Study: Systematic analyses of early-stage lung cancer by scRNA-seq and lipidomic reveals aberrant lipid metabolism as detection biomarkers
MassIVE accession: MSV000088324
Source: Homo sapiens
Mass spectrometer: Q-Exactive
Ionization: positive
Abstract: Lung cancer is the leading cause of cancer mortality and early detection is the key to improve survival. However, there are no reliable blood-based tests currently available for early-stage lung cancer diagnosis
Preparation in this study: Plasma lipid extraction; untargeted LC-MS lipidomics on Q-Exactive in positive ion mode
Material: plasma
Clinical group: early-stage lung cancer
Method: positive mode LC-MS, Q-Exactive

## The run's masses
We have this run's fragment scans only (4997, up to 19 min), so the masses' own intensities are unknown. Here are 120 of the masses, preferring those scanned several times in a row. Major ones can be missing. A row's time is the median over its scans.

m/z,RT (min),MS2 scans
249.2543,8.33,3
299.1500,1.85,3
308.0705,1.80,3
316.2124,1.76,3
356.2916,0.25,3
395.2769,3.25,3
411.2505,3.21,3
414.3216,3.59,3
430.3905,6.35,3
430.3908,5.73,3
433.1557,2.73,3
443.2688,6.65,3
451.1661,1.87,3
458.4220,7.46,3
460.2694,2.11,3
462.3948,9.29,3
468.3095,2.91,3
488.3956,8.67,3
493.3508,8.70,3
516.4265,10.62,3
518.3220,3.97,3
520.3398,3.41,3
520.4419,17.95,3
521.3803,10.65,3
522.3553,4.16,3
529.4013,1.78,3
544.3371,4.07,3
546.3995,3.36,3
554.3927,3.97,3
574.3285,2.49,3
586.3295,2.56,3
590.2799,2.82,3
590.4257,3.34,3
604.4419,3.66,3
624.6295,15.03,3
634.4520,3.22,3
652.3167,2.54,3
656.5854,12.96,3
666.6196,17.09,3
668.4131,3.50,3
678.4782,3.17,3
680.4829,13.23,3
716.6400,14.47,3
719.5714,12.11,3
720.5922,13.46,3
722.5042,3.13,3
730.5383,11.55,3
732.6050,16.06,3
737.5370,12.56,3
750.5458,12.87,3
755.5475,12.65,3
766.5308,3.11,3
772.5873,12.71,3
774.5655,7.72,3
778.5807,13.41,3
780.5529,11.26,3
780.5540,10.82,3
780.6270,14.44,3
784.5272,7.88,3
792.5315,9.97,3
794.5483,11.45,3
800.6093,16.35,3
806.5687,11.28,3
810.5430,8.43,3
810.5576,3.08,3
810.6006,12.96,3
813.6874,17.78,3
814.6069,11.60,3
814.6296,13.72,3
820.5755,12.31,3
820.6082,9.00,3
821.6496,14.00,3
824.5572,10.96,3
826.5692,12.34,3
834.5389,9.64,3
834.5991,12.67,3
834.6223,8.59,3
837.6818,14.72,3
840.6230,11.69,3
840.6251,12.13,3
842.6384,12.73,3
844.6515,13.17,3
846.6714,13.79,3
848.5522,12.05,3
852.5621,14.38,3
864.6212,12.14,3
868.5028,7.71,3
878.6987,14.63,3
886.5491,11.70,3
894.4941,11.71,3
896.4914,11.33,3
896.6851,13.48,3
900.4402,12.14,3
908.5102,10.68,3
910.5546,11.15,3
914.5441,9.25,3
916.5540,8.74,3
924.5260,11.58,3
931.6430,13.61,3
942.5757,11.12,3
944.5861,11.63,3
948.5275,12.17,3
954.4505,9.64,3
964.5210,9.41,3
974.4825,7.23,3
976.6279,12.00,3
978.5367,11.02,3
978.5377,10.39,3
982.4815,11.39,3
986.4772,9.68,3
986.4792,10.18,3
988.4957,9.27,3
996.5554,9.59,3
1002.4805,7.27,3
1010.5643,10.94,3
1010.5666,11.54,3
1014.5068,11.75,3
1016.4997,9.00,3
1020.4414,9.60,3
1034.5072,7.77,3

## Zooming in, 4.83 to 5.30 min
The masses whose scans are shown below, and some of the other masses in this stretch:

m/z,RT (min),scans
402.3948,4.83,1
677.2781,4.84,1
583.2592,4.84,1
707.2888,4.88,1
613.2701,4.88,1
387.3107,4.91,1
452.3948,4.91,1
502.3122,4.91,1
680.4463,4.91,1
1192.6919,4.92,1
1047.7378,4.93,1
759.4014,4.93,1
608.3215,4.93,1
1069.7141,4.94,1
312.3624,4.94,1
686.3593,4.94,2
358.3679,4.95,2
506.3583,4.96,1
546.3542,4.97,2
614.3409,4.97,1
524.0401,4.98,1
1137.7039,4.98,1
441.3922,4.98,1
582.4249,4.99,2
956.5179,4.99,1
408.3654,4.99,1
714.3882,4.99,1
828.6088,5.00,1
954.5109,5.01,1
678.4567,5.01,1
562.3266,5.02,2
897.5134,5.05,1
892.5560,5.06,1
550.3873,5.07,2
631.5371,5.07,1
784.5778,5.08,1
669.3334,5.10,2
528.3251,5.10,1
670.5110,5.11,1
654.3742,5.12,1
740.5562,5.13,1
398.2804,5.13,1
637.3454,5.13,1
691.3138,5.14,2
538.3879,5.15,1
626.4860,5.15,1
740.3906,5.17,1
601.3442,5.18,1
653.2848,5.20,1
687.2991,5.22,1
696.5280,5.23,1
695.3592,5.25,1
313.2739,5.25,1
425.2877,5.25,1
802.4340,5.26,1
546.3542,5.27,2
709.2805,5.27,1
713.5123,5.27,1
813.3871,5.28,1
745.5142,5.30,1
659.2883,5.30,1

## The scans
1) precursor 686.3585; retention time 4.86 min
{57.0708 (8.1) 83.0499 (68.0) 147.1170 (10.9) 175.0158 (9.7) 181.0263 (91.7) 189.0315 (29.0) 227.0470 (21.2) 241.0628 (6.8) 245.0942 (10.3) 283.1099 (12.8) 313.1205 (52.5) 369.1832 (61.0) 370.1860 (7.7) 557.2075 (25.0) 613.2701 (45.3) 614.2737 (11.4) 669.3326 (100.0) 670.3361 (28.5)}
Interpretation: Likely formula C34H54O9P2 ([M+NH4]+, ion C34H58NO9P2+).
Peak assignments: 57.0708 C4H9+; 83.0499 C5H7O+; 147.1170 C11H15+; 175.0158 C6H8O4P+; 181.0263 C5H10O5P+; 189.0315 C7H10O4P+; 227.0470 C10H12O4P+; 241.0628 C11H14O4P+; 245.0942 C11H18O4P+; 283.1099 C14H20O4P+; 313.1205 C15H22O5P+; 369.1832 C19H30O5P+; 557.2075 C26H39O9P2+; 613.2701 C30H47O9P2+; 669.3326 C34H55O9P2+

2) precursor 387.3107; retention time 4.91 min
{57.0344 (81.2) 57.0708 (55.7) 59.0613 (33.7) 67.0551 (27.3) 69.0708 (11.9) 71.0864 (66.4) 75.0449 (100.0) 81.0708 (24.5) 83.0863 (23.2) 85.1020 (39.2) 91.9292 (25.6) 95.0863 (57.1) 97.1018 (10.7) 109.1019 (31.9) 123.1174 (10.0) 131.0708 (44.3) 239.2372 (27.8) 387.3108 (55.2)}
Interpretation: Likely formula C22H42O5 ([M+H]+, ion C22H43O5+).
Peak assignments: 57.0344 C3H5O+; 57.0708 C4H9+; 67.0551 C5H7+; 69.0708 C5H9+; 71.0864 C5H11+; 75.0449 C3H7O2+; 81.0708 C6H9+; 83.0863 C6H11+; 85.1020 C6H13+; 95.0863 C7H11+; 97.1018 C7H13+; 109.1019 C8H13+; 123.1174 C9H15+; 131.0708 C6H11O3+; 239.2372 C16H31O+; 387.3108 C22H43O5+ (precursor)

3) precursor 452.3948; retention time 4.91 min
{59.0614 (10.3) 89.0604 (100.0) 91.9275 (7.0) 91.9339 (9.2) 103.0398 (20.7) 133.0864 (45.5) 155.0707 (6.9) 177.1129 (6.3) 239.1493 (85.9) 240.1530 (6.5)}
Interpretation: Tentatively CCCCCCCCCCCCCCOCCOCCOCCOCCOCCO or a related isomer (C24H50O6, [M+NH4]+). Likely class: Organooxygen compounds.
Peak assignments: 103.0398 C4H7O3+; 155.0707 C8H11O3+; 239.1493 C10H23O6+

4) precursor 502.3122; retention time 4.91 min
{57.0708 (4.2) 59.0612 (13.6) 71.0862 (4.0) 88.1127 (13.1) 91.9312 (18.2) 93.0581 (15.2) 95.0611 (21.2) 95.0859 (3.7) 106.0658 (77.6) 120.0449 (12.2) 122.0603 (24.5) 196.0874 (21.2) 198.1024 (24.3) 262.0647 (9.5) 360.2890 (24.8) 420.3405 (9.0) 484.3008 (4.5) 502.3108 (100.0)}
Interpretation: Small ions: 106.0658 C7H8N+, 95.0611 C5H7N2+, 88.1127 C5H14N+, 71.0862 C5H11+, 59.0612 C2H7N2+, 57.0708 C4H9+. Formula candidates: C24H44N3O8+, score 0.43.

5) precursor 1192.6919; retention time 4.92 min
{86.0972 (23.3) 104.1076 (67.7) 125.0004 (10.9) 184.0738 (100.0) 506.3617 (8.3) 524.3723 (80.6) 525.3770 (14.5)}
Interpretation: Small ions: 104.1076 C5H14NO+, 86.0972 C5H12N+. Commonly read as 104.1076 (choline), though other structures fit.

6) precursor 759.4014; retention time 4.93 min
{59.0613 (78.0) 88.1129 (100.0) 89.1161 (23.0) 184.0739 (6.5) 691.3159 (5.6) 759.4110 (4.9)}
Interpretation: Small ions: 88.1129 C5H14N+, 59.0613 C2H7N2+.

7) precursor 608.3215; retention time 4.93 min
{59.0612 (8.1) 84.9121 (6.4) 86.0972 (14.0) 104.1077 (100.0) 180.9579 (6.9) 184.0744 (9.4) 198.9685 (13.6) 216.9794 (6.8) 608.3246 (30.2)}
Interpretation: Small ions: 104.1077 C5H14NO+, 86.0972 C5H12N+, 59.0612 C2H7N2+. Commonly read as 104.1077 (choline), though other structures fit.

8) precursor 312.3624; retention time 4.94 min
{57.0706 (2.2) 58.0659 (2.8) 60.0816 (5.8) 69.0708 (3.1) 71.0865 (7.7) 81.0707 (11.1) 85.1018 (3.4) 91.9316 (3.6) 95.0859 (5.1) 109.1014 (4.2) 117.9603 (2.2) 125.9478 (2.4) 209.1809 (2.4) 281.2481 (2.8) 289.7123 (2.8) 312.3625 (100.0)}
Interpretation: Best ion formula, uncertain: C21H46N+.

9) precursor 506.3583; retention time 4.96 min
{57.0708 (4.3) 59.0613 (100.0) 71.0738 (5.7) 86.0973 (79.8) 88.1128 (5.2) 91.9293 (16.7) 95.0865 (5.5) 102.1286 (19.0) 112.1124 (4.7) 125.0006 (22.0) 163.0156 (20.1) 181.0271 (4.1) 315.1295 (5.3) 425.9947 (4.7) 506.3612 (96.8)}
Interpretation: Best ion formula, uncertain: C26H53NO6P+. Likely class: Glycerophospholipids.
Peak assignments: 57.0708 C4H9+; 86.0973 C5H12N+; 88.1128 C5H14N+; 95.0865 C7H11+; 102.1286 C6H16N+; 112.1124 C7H14N+; 125.0006 C2H6O4P+; 163.0156 C5H8O4P+; 181.0271 C5H10O5P+; 506.3612 C26H53NO6P+ (precursor)

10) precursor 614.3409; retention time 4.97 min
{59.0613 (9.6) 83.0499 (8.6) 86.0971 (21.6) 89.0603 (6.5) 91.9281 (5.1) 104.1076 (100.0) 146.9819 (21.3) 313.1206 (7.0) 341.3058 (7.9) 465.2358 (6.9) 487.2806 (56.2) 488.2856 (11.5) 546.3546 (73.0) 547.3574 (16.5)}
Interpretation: Small ions: 104.1076 C5H14NO+, 89.0603 C4H9O2+, 86.0971 C5H12N+, 59.0613 C2H7N2+. Commonly read as 104.1076 (choline), though other structures fit.

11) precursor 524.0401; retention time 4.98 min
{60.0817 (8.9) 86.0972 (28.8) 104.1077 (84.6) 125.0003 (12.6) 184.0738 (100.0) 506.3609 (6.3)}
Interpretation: Small ions: 104.1077 C5H14NO+, 86.0972 C5H12N+, 60.0817 C3H10N+. Commonly read as 104.1077 (choline), though other structures fit.

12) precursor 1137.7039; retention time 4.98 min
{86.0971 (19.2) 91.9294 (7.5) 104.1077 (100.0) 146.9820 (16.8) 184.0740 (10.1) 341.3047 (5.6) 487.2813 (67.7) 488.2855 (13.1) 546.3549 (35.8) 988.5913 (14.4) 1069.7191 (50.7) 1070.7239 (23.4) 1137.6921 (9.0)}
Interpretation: Small ions: 104.1077 C5H14NO+, 86.0971 C5H12N+. Commonly read as 104.1077 (choline), though other structures fit.

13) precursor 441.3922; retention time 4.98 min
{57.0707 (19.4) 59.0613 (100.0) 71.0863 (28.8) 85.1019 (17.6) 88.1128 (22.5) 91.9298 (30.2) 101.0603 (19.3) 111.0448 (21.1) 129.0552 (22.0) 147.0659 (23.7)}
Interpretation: Likely formula C27H52O4 ([M+H]+, ion C27H53O4+). Some main peaks are unassigned, so the spectrum may be mixed.

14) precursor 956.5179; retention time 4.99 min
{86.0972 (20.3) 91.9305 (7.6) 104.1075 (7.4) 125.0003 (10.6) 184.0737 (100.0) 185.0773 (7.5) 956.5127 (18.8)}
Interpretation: Small ions: 104.1075 C5H14NO+, 86.0972 C5H12N+.

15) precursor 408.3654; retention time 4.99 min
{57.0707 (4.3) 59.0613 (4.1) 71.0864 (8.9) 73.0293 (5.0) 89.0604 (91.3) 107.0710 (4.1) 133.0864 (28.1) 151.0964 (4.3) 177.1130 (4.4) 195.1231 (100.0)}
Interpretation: Tentatively 2-[2-[2-(2-tetradecoxyethoxy)ethoxy]ethoxy]ethanol, CCCCCCCCCCCCCCOCCOCCOCCOCCO or a related isomer (C22H46O5, [M+NH4]+). Likely class: Organooxygen compounds.
Peak assignments: 57.0707 C4H9+; 71.0864 C5H11+; 73.0293 C3H5O2+; 107.0710 C4H11O3+; 151.0964 C6H15O4+; 195.1231 C8H19O5+

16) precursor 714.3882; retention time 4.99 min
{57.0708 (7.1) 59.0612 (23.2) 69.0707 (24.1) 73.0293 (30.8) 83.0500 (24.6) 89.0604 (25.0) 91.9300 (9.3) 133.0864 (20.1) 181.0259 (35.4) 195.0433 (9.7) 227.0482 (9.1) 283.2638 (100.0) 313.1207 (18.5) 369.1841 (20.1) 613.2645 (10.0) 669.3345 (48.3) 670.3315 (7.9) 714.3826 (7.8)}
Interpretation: Precursor loses C2H7N to 669.3345. Small ions: 89.0604 C4H9O2+, 73.0293 C3H5O2+, 69.0707 C5H9+, 59.0612 C2H7N2+, 57.0708 C4H9+. Commonly read as 89.0604 (polyethylene glycol unit), though other structures fit.

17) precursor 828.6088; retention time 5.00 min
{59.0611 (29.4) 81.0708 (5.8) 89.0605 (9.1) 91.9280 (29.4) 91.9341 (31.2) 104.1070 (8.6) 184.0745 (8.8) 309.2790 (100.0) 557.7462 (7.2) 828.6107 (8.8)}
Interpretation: Tentatively CCCCCCCCC=CCCCCCCCC(=O)OCCOCCOCCOCCOCCOCCOCCOCCOCCOCCOCCOCCO or a related isomer (C42H82O14, [M+NH4]+). This scan alone may not settle the call.
Peak assignments: 81.0708 C6H9+; 89.0605 C4H9O2+; 309.2790 C20H37O2+; 828.6107 C42H86NO14+ (precursor)

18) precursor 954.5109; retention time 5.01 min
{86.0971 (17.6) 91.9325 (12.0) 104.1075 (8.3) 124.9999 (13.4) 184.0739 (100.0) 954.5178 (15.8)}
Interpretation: Small ions: 104.1075 C5H14NO+, 86.0971 C5H12N+.

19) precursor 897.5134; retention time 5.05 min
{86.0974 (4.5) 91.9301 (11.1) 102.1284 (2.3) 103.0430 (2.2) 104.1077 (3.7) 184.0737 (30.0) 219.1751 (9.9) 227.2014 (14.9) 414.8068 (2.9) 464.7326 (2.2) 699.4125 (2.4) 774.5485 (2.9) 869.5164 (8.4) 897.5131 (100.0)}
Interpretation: Small ions: 104.1077 C5H14NO+, 102.1284 C6H16N+, 86.0974 C5H12N+.

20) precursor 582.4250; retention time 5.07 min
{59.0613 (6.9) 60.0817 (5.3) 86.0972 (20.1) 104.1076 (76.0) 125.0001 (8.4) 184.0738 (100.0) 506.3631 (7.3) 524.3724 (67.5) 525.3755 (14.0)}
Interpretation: Small ions: 104.1076 C5H14NO+, 86.0972 C5H12N+, 60.0817 C3H10N+, 59.0613 C2H7N2+. Commonly read as 104.1076 (choline), though other structures fit.

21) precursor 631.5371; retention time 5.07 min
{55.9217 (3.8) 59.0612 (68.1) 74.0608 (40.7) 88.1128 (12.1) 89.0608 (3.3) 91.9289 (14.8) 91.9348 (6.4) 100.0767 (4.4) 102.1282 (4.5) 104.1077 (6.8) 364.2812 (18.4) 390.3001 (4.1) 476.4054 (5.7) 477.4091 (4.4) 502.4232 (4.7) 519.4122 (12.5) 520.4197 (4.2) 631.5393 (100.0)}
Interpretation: Small ions: 104.1077 C5H14NO+, 102.1282 C6H16N+, 100.0767 C5H10NO+, 88.1128 C5H14N+, 74.0608 C3H8NO+, 59.0612 C2H7N2+.

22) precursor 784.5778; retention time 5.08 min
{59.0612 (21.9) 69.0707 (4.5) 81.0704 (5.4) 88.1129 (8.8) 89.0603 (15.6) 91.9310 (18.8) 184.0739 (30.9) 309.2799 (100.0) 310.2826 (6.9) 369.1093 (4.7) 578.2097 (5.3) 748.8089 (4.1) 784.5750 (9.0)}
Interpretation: Small ions: 89.0603 C4H9O2+, 88.1129 C5H14N+, 81.0704 C6H9+, 59.0612 C2H7N2+. Commonly read as 89.0603 (polyethylene glycol unit), though other structures fit.

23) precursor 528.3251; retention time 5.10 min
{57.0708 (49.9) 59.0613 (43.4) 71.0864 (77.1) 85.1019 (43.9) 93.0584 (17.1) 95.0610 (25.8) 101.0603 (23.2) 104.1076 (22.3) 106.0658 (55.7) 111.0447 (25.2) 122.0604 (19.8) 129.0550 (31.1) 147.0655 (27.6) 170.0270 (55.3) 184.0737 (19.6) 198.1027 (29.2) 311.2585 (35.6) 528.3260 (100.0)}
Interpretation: Small ions: 106.0658 C7H8N+, 104.1076 C5H14NO+, 95.0610 C5H7N2+, 85.1019 C6H13+, 71.0864 C5H11+, 59.0613 C2H7N2+, 57.0708 C4H9+. Commonly read as 104.1076 (choline), though other structures fit.

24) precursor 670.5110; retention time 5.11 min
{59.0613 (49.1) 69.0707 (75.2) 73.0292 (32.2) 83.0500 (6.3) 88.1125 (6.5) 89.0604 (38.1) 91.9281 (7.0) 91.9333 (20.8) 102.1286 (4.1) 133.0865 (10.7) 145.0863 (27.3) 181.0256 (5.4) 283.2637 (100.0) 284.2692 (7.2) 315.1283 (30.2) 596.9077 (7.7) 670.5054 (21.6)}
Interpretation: Tentatively CCCCCCCCCCCCCCCC(=O)OCCOCCOCCOCCOCCOCCOCCOCCOCCO or a related isomer (C34H68O11, [M+NH4]+). Likely class: Fatty Acyls.
Peak assignments: 69.0707 C5H9+; 73.0292 C3H5O2+; 83.0500 C5H7O+; 89.0604 C4H9O2+; 133.0865 C6H13O3+; 145.0863 C7H13O3+; 283.2637 C18H35O2+

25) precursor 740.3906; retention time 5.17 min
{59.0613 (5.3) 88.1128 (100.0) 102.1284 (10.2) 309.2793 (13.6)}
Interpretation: Small ions: 102.1284 C6H16N+, 88.1128 C5H14N+, 59.0613 C2H7N2+.

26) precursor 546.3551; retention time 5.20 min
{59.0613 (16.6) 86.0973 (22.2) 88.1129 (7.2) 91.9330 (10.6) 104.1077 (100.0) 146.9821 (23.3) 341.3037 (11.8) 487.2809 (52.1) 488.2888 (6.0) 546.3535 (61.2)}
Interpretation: Likely formula C26H54NO7P ([M+Na]+, ion C26H54NNaO7P+). Likely class: Glycerophospholipids.
Peak assignments: 86.0973 C5H12N+; 88.1129 C5H14N+; 104.1077 C5H14NO+; 146.9821 C2H5NaO4P+; 487.2809 C23H45NaO7P+; 546.3535 C26H54NNaO7P+ (precursor)

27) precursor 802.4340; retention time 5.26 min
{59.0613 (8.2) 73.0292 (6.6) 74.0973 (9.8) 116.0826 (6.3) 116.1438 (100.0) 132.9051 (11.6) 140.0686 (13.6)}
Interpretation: Small ions: 116.1438 C7H18N+, 74.0973 C4H12N+, 73.0292 C3H5O2+, 59.0613 C2H7N2+.

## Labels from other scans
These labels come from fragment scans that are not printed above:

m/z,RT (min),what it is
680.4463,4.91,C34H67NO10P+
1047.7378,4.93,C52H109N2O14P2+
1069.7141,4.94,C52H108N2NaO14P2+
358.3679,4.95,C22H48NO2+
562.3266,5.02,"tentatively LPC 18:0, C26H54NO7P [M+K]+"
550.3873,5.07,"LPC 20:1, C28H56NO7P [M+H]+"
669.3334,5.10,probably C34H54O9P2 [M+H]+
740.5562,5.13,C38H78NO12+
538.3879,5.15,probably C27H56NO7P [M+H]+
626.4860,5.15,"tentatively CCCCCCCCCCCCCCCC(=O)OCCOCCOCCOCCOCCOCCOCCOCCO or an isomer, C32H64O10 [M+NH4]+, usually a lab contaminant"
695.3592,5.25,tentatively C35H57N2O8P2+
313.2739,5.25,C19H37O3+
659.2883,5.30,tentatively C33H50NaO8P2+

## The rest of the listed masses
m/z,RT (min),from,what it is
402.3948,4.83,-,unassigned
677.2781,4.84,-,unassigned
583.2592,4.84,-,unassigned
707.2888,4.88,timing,probably [M+K]+ of the molecule that gives 686.3593 (C34H54O9P2)
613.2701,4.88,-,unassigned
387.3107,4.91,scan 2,probably C22H42O5 [M+H]+
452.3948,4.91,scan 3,"tentatively CCCCCCCCCCCCCCOCCOCCOCCOCCOCCO or an isomer, C24H50O6 [M+NH4]+, usually a lab contaminant"
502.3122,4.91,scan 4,unassigned
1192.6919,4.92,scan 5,unassigned
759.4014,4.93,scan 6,unassigned
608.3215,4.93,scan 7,unassigned
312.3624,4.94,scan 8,tentatively C21H46N+
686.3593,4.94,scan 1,probably C34H54O9P2 [M+NH4]+
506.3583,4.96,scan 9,tentatively C26H53NO6P+
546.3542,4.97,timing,probably [M+Na]+ of the molecule that gives 562.3266 (tentatively LPC 18:0)
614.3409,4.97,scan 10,unassigned
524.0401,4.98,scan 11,unassigned
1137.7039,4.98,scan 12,unassigned
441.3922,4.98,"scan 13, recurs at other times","probably C27H52O4 [M+H]+ (the spectrum may be mixed) (perhaps background, or a peak's tail)"
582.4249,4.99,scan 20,unassigned
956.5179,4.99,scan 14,unassigned
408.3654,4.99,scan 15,"tentatively 2-[2-[2-(2-tetradecoxyethoxy)ethoxy]ethoxy]ethanol or an isomer, C22H46O5 [M+NH4]+, usually a lab contaminant"
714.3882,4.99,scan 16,unassigned
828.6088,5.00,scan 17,"tentatively CCCCCCCCC=CCCCCCCCC(=O)OCCOCCOCCOCCOCCOCCOCCOCCOCCOCCOCCOCCO or an isomer, C42H82O14 [M+NH4]+, usually a lab contaminant"
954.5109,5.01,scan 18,unassigned
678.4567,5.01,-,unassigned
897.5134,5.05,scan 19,unassigned
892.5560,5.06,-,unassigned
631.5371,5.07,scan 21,unassigned
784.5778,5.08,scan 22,unassigned
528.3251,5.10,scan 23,unassigned
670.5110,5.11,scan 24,"tentatively CCCCCCCCCCCCCCCC(=O)OCCOCCOCCOCCOCCOCCOCCOCCOCCO or an isomer, C34H68O11 [M+NH4]+, usually a lab contaminant"
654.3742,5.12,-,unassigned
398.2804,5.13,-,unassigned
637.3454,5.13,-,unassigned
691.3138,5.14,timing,probably [M+Na]+ of the molecule that gives 669.3334 (C34H54O9P2)
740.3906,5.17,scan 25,unassigned
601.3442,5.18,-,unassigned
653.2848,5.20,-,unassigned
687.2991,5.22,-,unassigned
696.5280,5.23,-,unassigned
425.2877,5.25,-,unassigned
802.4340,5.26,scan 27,unassigned
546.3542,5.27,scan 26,probably C26H54NO7P [M+Na]+
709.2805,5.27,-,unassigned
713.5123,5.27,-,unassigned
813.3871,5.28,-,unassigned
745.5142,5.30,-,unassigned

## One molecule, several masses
- At 4.94 min, 2 masses probably come from one molecule, C34H54O9P2: 686.3593 [M+NH4]+ and 707.2888 [M+K]+.
- At 5.02 min, 2 masses probably come from one molecule, tentatively LPC 18:0 (C26H54NO7P): 562.3266 [M+K]+ and 546.3542 [M+Na]+.
- At 5.10 min, 2 masses probably come from one molecule, C34H54O9P2: 669.3334 [M+H]+ and 691.3138 [M+Na]+.